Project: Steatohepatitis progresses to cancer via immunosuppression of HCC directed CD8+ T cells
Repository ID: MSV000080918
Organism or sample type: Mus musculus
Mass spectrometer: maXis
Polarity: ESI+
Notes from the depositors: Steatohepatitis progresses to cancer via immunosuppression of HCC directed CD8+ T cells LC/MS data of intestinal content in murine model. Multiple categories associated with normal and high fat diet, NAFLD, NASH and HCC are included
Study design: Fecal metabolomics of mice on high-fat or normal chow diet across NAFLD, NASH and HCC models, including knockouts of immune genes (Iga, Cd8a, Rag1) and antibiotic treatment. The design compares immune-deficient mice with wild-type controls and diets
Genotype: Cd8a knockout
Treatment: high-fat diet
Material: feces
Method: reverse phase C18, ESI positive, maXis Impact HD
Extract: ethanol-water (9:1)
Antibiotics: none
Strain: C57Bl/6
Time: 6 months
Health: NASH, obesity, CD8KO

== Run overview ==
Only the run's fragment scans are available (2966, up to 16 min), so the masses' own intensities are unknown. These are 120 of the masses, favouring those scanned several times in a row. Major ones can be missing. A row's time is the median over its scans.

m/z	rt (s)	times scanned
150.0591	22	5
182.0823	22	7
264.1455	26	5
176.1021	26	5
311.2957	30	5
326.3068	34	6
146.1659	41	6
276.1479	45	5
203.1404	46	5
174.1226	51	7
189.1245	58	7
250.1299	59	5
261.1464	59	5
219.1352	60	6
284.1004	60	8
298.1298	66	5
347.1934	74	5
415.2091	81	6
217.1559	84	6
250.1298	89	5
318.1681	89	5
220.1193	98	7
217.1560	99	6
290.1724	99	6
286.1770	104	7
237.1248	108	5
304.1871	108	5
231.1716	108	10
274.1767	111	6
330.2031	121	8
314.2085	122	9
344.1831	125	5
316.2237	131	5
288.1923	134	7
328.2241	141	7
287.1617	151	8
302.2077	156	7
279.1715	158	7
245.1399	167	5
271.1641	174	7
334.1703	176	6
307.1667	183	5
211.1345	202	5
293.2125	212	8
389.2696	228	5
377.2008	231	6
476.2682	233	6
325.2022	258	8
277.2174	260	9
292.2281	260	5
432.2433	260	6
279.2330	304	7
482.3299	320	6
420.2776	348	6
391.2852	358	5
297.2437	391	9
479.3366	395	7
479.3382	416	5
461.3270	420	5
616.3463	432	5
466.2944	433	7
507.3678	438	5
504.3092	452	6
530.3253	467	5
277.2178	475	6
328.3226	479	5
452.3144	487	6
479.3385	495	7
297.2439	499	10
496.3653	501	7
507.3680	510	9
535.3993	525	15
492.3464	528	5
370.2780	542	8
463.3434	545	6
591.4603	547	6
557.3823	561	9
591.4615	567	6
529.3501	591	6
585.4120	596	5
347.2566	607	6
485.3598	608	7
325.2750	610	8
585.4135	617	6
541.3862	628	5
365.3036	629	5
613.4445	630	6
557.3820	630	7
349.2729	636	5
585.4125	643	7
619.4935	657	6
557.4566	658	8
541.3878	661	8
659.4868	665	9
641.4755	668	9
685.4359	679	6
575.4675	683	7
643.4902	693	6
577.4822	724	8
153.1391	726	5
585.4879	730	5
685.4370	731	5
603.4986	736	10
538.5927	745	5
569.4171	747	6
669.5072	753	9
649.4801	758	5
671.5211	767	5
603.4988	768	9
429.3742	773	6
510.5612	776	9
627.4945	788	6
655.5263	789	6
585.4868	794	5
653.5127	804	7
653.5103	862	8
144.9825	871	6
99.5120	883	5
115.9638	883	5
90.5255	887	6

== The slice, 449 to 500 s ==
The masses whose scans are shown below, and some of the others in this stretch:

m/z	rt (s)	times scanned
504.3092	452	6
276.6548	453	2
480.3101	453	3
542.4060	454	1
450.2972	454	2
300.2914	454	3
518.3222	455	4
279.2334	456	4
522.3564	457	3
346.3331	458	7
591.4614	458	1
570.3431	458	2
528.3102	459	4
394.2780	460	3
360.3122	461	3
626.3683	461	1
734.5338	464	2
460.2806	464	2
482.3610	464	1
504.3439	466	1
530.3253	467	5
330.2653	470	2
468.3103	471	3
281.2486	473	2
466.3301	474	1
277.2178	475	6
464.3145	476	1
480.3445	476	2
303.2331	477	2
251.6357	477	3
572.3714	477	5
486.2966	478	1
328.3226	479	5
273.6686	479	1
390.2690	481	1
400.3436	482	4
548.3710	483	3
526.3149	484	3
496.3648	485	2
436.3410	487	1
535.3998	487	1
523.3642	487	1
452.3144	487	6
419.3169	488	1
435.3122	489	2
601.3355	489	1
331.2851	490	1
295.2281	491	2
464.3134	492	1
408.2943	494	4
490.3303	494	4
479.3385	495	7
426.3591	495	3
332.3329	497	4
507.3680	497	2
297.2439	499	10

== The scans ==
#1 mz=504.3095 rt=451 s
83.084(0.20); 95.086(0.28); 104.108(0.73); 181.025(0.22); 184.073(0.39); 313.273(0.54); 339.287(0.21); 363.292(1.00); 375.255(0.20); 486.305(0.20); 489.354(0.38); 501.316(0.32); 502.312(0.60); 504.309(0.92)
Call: Best ion formula, uncertain: C25H47NO7P+. (p = 0.60). Likely class: Glycerophospholipids.
Peak assignments:
- 504.309 precursor
- 375.255 C23H35O4+
- 363.292 C23H39O3+
- 339.287 C21H39O3+
- 313.273 C19H37O3+
- 184.073 C5H15NO4P+
- 181.025 C5H10O5P+
- 104.108 C5H14NO+
- 95.086 C7H11+
- 83.084 C6H11+

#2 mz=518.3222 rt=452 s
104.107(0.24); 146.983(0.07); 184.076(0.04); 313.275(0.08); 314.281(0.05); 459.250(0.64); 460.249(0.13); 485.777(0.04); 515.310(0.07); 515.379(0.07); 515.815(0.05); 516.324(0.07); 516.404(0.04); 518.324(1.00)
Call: Tentatively the lipid LPC 16:0 (C24H50NO7P, [M+Na]+). A better scan would help confirm this. (p = 0.54).
Peak assignments:
- 518.324 precursor
- 459.250 C21H41NaO7P+
- 313.275 C19H37O3+
- 184.076 C12H10NO+
- 104.107 C5H14NO+

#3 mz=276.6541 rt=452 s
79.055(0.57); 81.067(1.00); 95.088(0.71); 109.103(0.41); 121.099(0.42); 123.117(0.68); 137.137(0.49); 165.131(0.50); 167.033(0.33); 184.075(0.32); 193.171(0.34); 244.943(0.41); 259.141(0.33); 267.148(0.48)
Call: Unknown.

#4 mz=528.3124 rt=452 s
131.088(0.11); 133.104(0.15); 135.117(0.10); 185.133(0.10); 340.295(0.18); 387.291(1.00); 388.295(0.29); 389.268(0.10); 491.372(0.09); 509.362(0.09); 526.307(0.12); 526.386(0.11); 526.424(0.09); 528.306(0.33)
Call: Best ion formula, uncertain: C27H47NO7P+. A better scan would help confirm this. (p = 0.81).
Peak assignments:
- 528.306 precursor
- 389.268 C24H37O4+
- 387.291 C25H39O3+
- 185.133 C14H17+
- 135.117 C10H15+

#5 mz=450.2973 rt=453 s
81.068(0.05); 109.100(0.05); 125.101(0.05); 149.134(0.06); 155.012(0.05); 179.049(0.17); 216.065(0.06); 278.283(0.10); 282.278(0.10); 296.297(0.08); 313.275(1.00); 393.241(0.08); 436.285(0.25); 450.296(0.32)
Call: Best ion formula, uncertain: C22H45NO6P+. A better scan would help confirm this. (p = 0.81).
Peak assignments:
- 450.296 precursor
- 436.285 C21H43NO6P+
- 393.241 C19H38O6P+
- 313.275 C19H37O3+
- 296.297 C19H38NO+
- 282.278 C18H36NO+
- 278.283 C19H36N+
- 109.100 C8H13+
- 81.068 C6H9+

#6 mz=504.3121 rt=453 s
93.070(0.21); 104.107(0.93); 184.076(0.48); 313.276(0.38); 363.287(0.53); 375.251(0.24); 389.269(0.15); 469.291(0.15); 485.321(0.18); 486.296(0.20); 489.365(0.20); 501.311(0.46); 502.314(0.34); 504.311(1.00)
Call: Composition C25H47NO7P+; not identified further. (p = 0.94). Likely class: Glycerophospholipids. A better scan would help confirm this.
Peak assignments:
- 504.311 precursor
- 486.296 C25H45NO6P+
- 389.269 C24H37O4+
- 375.251 C23H35O4+
- 363.287 C23H39O3+
- 184.076 C12H10NO+
- 104.107 C5H14NO+
- 93.070 C7H9+

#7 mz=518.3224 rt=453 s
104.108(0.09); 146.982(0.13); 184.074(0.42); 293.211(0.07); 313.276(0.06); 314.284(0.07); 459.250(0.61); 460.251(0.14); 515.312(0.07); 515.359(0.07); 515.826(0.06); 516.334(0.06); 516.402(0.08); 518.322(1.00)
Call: Probably LPC 16:0, C24H50NO7P, as [M+Na]+. (p = 0.80).
Peak assignments:
- 518.322 precursor
- 459.250 C21H41NaO7P+
- 104.108 C5H14NO+

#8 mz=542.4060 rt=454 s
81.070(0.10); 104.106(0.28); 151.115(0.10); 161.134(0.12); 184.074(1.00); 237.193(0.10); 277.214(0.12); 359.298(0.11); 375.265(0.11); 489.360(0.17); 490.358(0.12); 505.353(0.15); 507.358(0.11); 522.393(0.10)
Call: Small ions: 104.106 C5H14NO+, 81.070 C6H9+.

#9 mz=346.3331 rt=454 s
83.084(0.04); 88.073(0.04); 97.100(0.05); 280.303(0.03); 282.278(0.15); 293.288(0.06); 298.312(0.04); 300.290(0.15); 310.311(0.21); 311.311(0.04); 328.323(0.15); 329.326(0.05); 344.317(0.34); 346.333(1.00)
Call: Ion C20H44NO3+, likely [M+H]+ of C20H43NO3; structure open. (p = 0.96).
Peak assignments:
- 346.333 precursor
- 328.323 C20H42NO2+
- 310.311 C20H40NO+
- 300.290 C18H38NO2+
- 298.312 C19H40NO+
- 282.278 C18H36NO+
- 97.100 C7H13+

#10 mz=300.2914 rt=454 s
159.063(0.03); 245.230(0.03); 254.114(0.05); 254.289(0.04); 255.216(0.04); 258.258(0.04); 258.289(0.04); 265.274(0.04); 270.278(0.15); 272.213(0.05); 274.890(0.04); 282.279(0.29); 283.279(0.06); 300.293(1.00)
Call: Best ion formula, uncertain: C18H38NO2+. (p = 0.84).
Peak assignments:
- 282.279 C18H36NO+
- 270.278 C17H36NO+

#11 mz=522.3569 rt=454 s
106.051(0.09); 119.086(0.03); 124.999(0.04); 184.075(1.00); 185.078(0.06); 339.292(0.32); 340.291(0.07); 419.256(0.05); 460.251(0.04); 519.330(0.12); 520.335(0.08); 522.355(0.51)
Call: Composition C26H53NO7P+; not identified further. A better scan would help confirm this. (p = 0.97).
Peak assignments:
- 522.355 precursor
- 419.256 C21H40O6P+
- 124.999 C2H6O4P+
- 106.051 C3H8NO3+

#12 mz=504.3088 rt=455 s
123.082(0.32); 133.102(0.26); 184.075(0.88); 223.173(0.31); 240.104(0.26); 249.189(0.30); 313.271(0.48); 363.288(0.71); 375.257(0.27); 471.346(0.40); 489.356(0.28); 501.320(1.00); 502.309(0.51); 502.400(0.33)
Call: Best ion formula, uncertain: C25H47NO7P+.

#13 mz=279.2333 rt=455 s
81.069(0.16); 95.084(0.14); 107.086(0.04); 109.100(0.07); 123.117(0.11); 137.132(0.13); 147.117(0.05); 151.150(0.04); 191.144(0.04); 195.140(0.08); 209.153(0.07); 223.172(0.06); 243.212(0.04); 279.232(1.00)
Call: Probably FA 18:3, C18H30O2, as [M+H]+. (p = 0.79).
Peak assignments:
- 279.232 precursor
- 243.212 C18H27+
- 209.153 C13H21O2+
- 191.144 C13H19O+
- 147.117 C11H15+
- 137.132 C10H17+
- 123.117 C9H15+
- 109.100 C8H13+
- 107.086 C8H11+
- 95.084 C7H11+
- 81.069 C6H9+

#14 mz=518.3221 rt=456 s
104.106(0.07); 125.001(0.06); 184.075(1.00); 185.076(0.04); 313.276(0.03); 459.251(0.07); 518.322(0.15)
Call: Ion C26H49NO7P+, likely [M+H]+ of C26H48NO7P; structure open. (p = 0.85). Likely class: Glycerophospholipids.
Peak assignments:
- 518.322 precursor
- 459.251 C23H40O7P+
- 125.001 C2H6O4P+
- 104.106 C5H14NO+

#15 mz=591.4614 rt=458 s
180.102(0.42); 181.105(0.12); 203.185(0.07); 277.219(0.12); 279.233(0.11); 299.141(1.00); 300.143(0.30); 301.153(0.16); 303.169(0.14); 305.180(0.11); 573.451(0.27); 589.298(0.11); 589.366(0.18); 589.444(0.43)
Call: Best ion formula, uncertain: C36H63O6+. The call may need more than this one scan.

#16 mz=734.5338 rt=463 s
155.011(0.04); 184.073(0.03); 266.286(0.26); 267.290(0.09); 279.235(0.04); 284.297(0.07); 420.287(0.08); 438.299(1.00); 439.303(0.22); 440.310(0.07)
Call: Ranked ion formulas (unconfirmed): C39H77NO9P+, score 0.30.

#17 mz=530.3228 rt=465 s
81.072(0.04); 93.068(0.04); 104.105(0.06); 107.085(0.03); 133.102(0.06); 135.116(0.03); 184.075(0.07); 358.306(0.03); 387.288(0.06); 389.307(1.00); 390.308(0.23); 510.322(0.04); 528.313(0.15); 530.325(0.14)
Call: Composition C27H49NO7P+; not identified further. (p = 1.00). Likely class: Glycerophospholipids.
Peak assignments:
- 530.325 precursor
- 389.307 C25H41O3+
- 387.288 C25H39O3+
- 133.102 C10H13+
- 104.105 C5H14NO+
- 93.068 C7H9+
- 81.072 C6H9+

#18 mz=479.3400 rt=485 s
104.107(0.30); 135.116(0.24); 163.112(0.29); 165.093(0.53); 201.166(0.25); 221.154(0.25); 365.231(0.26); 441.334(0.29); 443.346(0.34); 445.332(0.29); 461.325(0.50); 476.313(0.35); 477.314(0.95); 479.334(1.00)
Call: Best ion formula, uncertain: C28H47O6+. A better scan would help confirm this.

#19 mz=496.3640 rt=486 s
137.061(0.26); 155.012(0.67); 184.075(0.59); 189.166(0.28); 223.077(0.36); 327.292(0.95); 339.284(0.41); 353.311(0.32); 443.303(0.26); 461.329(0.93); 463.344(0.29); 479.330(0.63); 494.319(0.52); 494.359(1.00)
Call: Losses from the precursor: H2O + NH3 to 461.329.

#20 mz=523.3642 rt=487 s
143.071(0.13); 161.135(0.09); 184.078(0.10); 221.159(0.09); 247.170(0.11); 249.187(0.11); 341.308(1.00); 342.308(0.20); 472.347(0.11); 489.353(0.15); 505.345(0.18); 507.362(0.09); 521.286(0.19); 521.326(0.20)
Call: No confident match or formula.

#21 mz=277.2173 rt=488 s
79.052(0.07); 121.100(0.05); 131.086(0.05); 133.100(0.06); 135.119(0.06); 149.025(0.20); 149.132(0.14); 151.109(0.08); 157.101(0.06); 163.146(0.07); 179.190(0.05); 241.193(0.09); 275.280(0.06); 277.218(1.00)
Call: Best ion formula, uncertain: C18H29O2+.

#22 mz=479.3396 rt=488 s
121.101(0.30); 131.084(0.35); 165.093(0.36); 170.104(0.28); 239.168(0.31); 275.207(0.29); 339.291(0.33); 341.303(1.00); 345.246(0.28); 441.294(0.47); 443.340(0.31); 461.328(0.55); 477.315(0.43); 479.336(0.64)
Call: Best ion formula, uncertain: C28H47O6+. A better scan would help confirm this.

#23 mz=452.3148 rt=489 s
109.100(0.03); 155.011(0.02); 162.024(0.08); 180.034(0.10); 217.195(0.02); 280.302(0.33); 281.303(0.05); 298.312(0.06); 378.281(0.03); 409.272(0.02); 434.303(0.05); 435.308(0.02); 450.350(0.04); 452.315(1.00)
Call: Ion C22H47NO6P+, likely [M+H]+ of C22H46NO6P; structure open. (p = 0.89).
Peak assignments:
- 452.315 precursor
- 434.303 C22H45NO5P+
- 409.272 C20H42O6P+
- 298.312 C19H40NO+
- 280.302 C19H38N+
- 217.195 C16H25+
- 109.100 C8H13+

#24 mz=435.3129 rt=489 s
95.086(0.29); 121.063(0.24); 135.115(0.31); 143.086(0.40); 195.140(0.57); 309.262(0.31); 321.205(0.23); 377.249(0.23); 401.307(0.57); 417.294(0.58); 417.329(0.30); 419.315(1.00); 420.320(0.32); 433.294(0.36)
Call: Best ion formula, uncertain: C26H43O5+. A better scan would help confirm this.

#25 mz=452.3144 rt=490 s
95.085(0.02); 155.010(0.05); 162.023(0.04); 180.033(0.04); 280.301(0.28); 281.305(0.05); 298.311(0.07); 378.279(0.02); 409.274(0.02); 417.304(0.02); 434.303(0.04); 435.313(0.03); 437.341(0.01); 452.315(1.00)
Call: Best ion formula, uncertain: C22H47NO6P+. (p = 0.84).
Peak assignments:
- 452.315 precursor
- 434.303 C22H45NO5P+
- 409.274 C20H42O6P+
- 378.279 C19H41NO4P+
- 298.311 C19H40NO+
- 280.301 C19H38N+
- 155.010 C3H8O5P+
- 95.085 C7H11+

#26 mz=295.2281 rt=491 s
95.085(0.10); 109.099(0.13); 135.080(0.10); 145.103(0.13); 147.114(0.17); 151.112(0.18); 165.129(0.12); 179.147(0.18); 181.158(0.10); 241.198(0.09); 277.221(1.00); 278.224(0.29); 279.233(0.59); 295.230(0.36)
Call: Best ion formula, uncertain: C18H31O3+.

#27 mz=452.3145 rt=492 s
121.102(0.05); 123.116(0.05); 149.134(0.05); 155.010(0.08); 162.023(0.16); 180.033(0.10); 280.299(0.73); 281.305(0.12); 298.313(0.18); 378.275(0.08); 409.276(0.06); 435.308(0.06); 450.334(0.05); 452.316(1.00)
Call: Ion C22H47NO6P+, likely [M+H]+ of C22H46NO6P; structure open. (p = 0.87).
Peak assignments:
- 452.316 precursor
- 409.276 C20H42O6P+
- 378.275 C19H41NO4P+
- 298.313 C19H40NO+
- 280.299 C19H38N+
- 155.010 C3H8O5P+
- 149.134 C11H17+
- 123.116 C9H15+
- 121.102 C9H13+

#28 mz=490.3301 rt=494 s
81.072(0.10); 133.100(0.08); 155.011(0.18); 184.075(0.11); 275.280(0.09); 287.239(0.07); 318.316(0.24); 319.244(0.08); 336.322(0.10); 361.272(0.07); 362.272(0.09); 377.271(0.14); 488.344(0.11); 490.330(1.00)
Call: Tentatively the lipid LPE 20:1 (C25H50NO7P, [M+H-H2O]+). A better scan would help confirm this. (p = 0.54).
Peak assignments:
- 490.330 precursor
- 361.272 C23H37O3+
- 318.316 C22H40N+
- 133.100 C10H13+

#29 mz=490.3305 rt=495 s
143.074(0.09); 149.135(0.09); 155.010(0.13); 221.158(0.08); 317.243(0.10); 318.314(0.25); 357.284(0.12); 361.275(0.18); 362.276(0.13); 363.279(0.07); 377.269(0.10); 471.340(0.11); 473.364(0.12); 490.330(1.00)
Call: Tentatively the lipid LPE 20:1 (C25H50NO7P, [M+H-H2O]+). A better scan would help confirm this. (p = 0.53).
Peak assignments:
- 490.330 precursor
- 361.275 C23H37O3+
- 318.314 C22H40N+
- 155.010 C3H8O5P+

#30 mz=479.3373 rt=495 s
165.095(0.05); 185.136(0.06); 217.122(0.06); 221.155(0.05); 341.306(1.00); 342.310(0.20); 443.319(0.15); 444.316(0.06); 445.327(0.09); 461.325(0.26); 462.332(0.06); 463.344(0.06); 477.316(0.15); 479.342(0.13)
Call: Best ion formula, uncertain: C28H47O6+. (p = 0.60).
Peak assignments:
- 479.342 precursor
- 461.325 C28H45O5+
- 443.319 C28H43O4+
- 341.306 C21H41O3+
- 221.155 C14H21O2+
- 217.122 C14H17O2+

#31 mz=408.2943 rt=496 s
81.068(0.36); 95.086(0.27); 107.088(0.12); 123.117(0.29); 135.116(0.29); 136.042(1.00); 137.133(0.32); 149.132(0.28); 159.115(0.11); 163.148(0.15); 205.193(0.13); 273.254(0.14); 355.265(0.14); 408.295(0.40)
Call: Ion C24H42NO2S+, likely [M+H]+ of C24H41NO2S; structure open. (p = 0.90). Likely class: Prenol lipids. A better scan would help confirm this.
Ranked candidates for C24H41NO2S [M+H]+:
- COC(=O)C(N)CSCC=C(C)CCC=C(C)CCC=C(C)CCC=C(C)C: 0.26
- COC(=O)C(CS)NCC=C(C)CCC=C(C)CCC=C(C)CCC=C(C)C: 0.04
- COC(=O)C(N)CSC(C=C(C)CCC=C(C)C)CC=C(C)CCC=C(C)C: 0.03
- none of these: 0.67
Peak assignments:
- 408.295 precursor
- 355.265 C21H39O2S+
- 205.193 C15H25+
- 163.148 C12H19+
- 159.115 C12H15+
- 149.132 C11H17+
- 137.133 C10H17+
- 136.042 C4H10NO2S+
- 135.116 C10H15+
- 123.117 C9H15+
- 95.086 C7H11+

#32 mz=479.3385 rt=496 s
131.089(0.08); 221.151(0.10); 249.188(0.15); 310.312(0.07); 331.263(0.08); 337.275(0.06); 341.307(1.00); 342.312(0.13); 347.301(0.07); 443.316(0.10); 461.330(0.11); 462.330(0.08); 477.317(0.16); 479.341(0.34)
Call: Best ion formula, uncertain: C28H47O6+. A better scan would help confirm this. (p = 0.72).
Peak assignments:
- 479.341 precursor
- 461.330 C28H45O5+
- 443.316 C28H43O4+
- 341.307 C21H41O3+
- 337.275 C21H37O3+
- 331.263 C22H35O2+
- 221.151 C14H21O2+

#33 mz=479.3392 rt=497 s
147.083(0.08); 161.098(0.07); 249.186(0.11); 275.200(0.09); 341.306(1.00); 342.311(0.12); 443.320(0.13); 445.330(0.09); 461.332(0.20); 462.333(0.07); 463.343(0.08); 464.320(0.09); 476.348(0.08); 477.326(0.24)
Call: Best ion formula, uncertain: C28H47O6+. A better scan would help confirm this. (p = 0.74).
Peak assignments:
- 443.320 C28H43O4+
- 341.306 C21H41O3+
- 275.200 C18H27O2+
- 249.186 C16H25O2+

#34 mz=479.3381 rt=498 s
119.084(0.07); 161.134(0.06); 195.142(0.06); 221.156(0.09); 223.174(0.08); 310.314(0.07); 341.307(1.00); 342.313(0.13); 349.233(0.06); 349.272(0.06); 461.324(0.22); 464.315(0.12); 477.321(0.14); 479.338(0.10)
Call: Best ion formula, uncertain: C28H47O6+. A better scan would help confirm this. (p = 0.78).
Peak assignments:
- 479.338 precursor
- 461.324 C28H45O5+
- 349.272 C22H37O3+
- 341.307 C21H41O3+
- 221.156 C14H21O2+
- 161.134 C12H17+
- 119.084 C9H11+

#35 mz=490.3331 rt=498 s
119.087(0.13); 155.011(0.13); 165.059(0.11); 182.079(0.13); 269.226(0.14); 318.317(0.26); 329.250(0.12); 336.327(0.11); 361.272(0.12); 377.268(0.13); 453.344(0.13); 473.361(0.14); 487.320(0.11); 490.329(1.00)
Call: Best ion formula, uncertain: C25H49NO6P+. A better scan would help confirm this. (p = 0.79).
Ranked candidates for C25H48NO6P [M+H]+:
- CCCCCCCCC=CCCCCCCCCC#COCC(O)COP(=O)(O)OCCN: 0.11
- none of these: 0.89
Peak assignments:
- 490.329 precursor
- 361.272 C23H37O3+
- 336.327 C22H42NO+
- 329.250 C22H33O2+
- 318.317 C22H40N+
- 269.226 C20H29+
- 119.087 C9H11+

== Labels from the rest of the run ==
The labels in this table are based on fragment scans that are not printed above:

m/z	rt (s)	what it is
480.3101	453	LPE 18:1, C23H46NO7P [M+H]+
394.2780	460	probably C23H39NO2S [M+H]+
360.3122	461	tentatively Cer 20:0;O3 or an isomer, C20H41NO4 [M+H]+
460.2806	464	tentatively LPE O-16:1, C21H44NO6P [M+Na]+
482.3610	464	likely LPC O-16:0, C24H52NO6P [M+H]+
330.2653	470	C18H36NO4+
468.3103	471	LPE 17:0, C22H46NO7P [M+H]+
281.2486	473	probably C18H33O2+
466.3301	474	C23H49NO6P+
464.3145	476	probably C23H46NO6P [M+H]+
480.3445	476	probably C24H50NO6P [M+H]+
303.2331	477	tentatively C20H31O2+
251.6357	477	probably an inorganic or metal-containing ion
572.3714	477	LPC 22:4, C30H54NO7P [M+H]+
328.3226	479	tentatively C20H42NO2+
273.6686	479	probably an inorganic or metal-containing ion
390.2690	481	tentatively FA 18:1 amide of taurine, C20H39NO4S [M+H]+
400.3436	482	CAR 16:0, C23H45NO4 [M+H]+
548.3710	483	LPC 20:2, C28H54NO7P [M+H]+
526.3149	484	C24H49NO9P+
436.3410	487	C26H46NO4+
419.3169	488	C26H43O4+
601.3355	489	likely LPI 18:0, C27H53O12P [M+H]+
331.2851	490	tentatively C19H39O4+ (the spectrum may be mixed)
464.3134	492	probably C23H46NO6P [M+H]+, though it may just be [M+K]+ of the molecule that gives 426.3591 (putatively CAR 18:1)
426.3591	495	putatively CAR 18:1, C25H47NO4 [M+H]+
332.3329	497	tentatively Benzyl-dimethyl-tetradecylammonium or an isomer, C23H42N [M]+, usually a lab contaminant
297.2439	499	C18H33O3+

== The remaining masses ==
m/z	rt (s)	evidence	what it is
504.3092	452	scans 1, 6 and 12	tentatively C25H47NO7P+
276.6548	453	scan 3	unknown
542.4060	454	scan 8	unknown
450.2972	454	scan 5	tentatively C22H45NO6P+
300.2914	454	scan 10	tentatively C18H38NO2+
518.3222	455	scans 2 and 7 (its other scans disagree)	likely LPC 16:0, C24H50NO7P [M+Na]+
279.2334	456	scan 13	likely FA 18:3, C18H30O2 [M+H]+
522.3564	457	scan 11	probably C26H53NO7P+
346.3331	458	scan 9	probably C20H43NO3 [M+H]+
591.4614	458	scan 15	tentatively C36H63O6+
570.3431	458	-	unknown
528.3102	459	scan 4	tentatively C27H47NO7P+
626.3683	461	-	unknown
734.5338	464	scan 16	unknown
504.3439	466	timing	probably [M+Na]+ of the molecule that gives 482.3610 (likely LPC O-16:0)
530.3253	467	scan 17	C27H49NO7P+
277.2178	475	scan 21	tentatively C18H29O2+
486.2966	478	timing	probably [M+Na]+ of the molecule that gives 464.3145 (C23H46NO6P)
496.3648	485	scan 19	unknown
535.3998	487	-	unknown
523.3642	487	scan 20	unknown
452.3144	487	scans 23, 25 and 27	probably C22H46NO6P [M+H]+
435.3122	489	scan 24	tentatively C26H43O5+
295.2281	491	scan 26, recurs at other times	tentatively C18H31O3+ (perhaps background, or a peak's tail)
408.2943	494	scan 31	probably C24H41NO2S [M+H]+
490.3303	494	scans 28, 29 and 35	tentatively LPE 20:1, C25H50NO7P [M+H-H2O]+
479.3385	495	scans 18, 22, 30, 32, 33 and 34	tentatively C28H47O6+
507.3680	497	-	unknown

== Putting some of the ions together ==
- At 464 s, 2 masses probably come from one molecule, likely LPC O-16:0 (C24H52NO6P): 482.3610 [M+H]+ and 504.3439 [M+Na]+.
- At 476 s, 2 masses probably come from one molecule, C23H46NO6P: 464.3145 [M+H]+ and 486.2966 [M+Na]+.